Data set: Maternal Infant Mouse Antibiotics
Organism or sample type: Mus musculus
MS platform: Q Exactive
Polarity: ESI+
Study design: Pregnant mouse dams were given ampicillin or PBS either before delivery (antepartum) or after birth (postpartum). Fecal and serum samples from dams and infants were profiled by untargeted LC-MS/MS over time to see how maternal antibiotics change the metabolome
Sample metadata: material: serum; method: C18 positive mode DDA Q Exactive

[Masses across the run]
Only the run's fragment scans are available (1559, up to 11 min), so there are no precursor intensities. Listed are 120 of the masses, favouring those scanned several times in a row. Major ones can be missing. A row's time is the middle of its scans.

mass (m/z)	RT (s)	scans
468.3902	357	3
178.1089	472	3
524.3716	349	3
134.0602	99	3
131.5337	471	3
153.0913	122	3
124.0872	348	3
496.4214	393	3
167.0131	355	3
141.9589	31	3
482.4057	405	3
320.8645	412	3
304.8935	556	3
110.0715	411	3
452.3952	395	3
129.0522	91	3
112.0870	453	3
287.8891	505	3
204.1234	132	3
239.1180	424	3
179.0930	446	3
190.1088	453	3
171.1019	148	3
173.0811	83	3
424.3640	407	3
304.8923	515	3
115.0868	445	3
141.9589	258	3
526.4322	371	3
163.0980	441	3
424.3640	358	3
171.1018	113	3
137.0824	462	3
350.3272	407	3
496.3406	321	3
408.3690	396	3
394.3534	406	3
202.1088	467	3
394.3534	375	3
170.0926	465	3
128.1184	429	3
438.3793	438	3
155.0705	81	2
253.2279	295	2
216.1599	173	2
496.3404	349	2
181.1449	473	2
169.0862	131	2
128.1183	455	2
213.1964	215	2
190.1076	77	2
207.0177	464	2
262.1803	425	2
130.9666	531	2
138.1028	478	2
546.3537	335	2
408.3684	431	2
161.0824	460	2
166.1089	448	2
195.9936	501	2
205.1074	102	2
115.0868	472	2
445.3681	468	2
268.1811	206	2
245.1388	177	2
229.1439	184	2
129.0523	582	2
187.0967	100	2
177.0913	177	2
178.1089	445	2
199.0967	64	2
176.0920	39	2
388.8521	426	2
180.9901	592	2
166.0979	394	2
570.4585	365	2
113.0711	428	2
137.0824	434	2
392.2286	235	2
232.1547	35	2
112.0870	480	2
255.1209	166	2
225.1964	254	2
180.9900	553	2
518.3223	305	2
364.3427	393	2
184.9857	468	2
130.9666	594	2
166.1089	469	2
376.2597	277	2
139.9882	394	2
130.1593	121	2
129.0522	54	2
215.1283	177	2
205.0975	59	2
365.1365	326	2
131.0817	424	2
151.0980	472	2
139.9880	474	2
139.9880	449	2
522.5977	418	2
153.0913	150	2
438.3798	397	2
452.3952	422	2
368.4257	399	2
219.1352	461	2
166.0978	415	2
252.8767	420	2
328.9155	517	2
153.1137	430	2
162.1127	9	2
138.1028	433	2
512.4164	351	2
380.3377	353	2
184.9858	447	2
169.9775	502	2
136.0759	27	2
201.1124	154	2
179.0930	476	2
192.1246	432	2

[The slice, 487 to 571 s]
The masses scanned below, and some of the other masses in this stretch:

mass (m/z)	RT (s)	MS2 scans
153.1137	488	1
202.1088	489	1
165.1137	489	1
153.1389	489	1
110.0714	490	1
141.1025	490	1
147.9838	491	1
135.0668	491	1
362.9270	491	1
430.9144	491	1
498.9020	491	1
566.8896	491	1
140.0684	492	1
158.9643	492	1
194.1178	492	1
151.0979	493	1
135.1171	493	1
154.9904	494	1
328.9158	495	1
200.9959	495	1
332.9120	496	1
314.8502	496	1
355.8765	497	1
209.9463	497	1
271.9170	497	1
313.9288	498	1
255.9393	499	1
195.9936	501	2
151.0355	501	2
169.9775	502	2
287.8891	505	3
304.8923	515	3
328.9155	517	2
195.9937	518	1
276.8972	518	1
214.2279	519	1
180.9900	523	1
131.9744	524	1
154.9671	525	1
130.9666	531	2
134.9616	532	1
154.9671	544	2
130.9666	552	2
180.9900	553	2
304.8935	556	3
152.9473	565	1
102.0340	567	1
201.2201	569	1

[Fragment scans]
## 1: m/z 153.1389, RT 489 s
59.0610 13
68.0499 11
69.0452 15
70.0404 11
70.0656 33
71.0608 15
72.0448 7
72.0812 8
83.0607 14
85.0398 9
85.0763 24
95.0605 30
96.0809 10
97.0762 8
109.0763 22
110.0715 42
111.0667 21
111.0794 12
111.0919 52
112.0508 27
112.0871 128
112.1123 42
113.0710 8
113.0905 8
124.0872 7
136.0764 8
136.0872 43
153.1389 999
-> The ion is C9H17N2+.

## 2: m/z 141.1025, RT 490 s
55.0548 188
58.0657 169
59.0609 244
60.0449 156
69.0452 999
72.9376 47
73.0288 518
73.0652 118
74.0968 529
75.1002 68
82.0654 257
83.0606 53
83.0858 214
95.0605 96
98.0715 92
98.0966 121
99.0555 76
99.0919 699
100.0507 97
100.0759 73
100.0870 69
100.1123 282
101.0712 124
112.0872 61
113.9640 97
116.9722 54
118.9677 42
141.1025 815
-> The ion is C7H13N2O+.
Fragment ions:
55.0548 C4H7+ loss of C3H6N2O
58.0657 C3H8N+ loss of C4H5NO
59.0609 C2H7N2+ loss of C5H6O
60.0449 C2H6NO+ loss of C5H7N
69.0452 C3H5N2+ loss of C4H8O
73.0652 C4H9O+ loss of C3H4N2
74.0968 C4H12N+ loss of C3HNO
82.0654 C5H8N+ loss of C2H5NO
83.0606 C4H7N2+ loss of C3H6O
83.0858 C6H11+ loss of CH2N2O
95.0605 C5H7N2+ loss of C2H6O
98.0966 C6H12N+ loss of HNCO
99.0555 C4H7N2O+ loss of C3H6
99.0919 C5H11N2+ loss of C2H2O
100.0759 C5H10NO+ loss of C2H3N
101.0712 C4H9N2O+ loss of C3H4
141.1025 C7H13N2O+ (precursor)

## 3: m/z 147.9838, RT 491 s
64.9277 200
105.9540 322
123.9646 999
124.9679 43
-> Likely inorganic or metal-containing ion.

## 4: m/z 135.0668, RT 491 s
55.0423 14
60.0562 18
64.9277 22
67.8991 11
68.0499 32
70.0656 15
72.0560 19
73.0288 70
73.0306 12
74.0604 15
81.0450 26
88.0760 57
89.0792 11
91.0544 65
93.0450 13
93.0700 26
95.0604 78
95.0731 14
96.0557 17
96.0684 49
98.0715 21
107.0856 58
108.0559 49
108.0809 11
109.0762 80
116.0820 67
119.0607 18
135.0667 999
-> Tentative composition C6H7N4+. This ion alone may not settle the call.

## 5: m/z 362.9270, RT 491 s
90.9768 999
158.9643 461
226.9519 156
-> Likely salt cluster ion.

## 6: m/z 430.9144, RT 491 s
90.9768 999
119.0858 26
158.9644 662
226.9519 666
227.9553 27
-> Likely salt cluster ion.

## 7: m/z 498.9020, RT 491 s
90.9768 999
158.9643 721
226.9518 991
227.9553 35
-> Likely salt cluster ion.

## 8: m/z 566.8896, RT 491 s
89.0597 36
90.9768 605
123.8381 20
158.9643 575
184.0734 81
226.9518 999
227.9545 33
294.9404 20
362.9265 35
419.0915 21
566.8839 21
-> Likely salt cluster ion.

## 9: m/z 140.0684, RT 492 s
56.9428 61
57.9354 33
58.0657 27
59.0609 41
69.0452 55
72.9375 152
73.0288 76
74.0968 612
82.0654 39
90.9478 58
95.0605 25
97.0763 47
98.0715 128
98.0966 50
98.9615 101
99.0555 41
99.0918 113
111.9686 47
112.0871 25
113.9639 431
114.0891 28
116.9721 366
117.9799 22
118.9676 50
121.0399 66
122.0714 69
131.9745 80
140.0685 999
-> Low-mass fragments fit 99.0555 C4H7N2O+, 98.0715 C4H8N3+, 73.0288 C3H5O2+, 69.0452 C3H5N2+, 59.0609 C2H7N2+.

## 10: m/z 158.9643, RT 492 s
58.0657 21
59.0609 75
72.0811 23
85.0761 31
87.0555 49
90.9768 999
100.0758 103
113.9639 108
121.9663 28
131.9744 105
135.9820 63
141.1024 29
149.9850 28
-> Likely salt cluster ion.

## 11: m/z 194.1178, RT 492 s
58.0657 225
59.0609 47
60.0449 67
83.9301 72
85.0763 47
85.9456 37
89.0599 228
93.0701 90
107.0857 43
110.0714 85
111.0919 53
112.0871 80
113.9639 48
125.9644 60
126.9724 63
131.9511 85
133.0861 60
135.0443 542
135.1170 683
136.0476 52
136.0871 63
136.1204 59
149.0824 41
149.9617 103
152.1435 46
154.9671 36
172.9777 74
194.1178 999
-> Tentative composition C11H16NO2+.
Fragment ions:
58.0657 C3H8N+
60.0449 C2H6NO+
93.0701 C7H9+
107.0857 C8H11+ loss of C3H5NO2
135.0443 C8H7O2+ loss of C3H9N
135.1170 C10H15+ loss of CHNO2
194.1178 C11H16NO2+ (precursor)

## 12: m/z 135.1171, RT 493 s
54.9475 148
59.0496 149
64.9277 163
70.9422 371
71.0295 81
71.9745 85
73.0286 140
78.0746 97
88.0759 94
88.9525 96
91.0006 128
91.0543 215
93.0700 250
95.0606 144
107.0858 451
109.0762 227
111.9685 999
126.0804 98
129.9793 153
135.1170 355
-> The ion is C10H15+. Possibly formed in the source.

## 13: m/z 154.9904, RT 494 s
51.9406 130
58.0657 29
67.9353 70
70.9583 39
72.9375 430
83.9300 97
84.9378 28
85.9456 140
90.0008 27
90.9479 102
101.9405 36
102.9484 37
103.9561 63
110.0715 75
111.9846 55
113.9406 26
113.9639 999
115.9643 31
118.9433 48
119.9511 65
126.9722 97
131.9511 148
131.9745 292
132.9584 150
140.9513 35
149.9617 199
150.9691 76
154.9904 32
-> Likely inorganic or metal-containing ion.

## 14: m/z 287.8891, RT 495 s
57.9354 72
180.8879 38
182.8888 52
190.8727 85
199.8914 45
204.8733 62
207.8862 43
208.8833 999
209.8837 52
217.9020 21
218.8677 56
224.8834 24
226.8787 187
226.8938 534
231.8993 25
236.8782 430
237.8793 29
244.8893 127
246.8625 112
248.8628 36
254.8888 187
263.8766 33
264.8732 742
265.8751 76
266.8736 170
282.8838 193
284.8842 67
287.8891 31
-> Likely inorganic or metal-containing ion.

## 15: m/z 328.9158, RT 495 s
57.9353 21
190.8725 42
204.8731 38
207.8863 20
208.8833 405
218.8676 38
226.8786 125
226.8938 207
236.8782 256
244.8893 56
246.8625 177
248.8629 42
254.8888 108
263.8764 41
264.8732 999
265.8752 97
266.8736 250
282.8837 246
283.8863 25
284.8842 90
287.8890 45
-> Likely inorganic or metal-containing ion.

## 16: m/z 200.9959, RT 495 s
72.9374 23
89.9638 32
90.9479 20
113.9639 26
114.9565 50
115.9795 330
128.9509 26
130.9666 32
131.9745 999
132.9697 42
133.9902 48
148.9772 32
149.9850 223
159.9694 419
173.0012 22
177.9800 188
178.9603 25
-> Likely inorganic or metal-containing ion.

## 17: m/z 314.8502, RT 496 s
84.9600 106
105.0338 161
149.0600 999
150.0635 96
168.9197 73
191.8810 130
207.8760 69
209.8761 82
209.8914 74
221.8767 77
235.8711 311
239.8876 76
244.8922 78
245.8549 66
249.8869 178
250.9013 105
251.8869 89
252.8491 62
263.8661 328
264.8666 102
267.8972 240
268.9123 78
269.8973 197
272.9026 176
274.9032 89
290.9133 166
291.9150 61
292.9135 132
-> Likely inorganic or metal-containing ion.

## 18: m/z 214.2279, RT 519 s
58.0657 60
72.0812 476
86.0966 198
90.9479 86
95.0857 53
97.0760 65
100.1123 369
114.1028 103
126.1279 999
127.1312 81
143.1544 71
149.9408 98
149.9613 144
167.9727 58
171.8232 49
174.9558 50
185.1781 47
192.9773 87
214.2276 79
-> Likely formula C12H27N3 ([M+H]+, ion C12H28N3+).
Structure candidates for C12H27N3 [M+H]+, most likely first:
N'-(4-pyrrolidin-1-ylbutyl)butane-1,4-diamine, NCCCCNCCCCN1CCCC1 (13%)
N'-[3-(cyclopentylamino)propyl]butane-1,4-diamine, NCCCCNCCCNC1CCCC1 (10%)
1,3,5-tri(propan-2-yl)-1,3,5-triazinane, CC(C)N1CN(C(C)C)CN(C(C)C)C1 (6%)
something else (71%)
Fragment ions:
58.0657 C3H8N+
72.0812 C4H10N+
86.0966 C5H12N+
95.0857 C7H11+
97.0760 C5H9N2+
100.1123 C6H14N+
114.1028 C5H12N3+
126.1279 C8H16N+ loss of C4H12N2
143.1544 C8H19N2+ loss of C4H9N
214.2276 C12H28N3+ (precursor)

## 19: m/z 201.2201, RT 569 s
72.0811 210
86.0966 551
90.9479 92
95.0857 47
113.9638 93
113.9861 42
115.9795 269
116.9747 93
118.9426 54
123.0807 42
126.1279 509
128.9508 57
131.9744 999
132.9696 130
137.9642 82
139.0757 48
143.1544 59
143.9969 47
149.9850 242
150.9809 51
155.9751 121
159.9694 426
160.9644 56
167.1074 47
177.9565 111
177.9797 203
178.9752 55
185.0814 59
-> Low-mass fragments fit 143.1544 C8H19N2+.

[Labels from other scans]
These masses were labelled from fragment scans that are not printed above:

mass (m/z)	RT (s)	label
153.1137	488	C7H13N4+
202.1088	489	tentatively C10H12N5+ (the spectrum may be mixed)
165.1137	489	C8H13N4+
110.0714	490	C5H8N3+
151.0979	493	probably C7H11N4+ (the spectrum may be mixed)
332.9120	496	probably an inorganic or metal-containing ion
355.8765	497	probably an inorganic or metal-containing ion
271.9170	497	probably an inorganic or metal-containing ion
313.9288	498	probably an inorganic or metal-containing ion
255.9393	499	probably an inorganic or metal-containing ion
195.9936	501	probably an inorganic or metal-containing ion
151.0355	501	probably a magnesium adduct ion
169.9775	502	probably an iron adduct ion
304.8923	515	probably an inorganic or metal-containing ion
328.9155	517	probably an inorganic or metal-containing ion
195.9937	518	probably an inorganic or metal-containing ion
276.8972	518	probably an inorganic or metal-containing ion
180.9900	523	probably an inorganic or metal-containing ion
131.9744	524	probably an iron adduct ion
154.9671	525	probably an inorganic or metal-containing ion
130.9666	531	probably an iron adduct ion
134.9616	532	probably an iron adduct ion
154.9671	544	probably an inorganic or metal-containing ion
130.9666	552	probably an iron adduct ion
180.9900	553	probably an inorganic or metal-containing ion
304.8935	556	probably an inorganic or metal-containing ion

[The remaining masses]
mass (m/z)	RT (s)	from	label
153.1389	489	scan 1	probably C9H17N2+
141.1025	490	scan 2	C7H13N2O+
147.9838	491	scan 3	probably an inorganic or metal-containing ion
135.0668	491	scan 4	tentatively C6H7N4+
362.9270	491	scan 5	probably a salt cluster ion
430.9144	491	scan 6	probably a salt cluster ion
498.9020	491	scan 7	probably a salt cluster ion
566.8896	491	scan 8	probably a salt cluster ion
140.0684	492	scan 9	unknown
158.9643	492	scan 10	probably a salt cluster ion
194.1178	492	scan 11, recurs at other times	tentatively C11H16NO2+ (perhaps background, or a peak's tail)
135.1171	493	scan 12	probably C10H15+
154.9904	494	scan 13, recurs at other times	probably an inorganic or metal-containing ion (perhaps background, or a peak's tail)
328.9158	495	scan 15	probably an inorganic or metal-containing ion
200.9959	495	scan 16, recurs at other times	probably an inorganic or metal-containing ion (perhaps background, or a peak's tail)
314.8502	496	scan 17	probably an inorganic or metal-containing ion
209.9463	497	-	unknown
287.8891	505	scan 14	probably an inorganic or metal-containing ion
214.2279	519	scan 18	probably C12H27N3 [M+H]+
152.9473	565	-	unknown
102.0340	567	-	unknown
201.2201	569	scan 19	unknown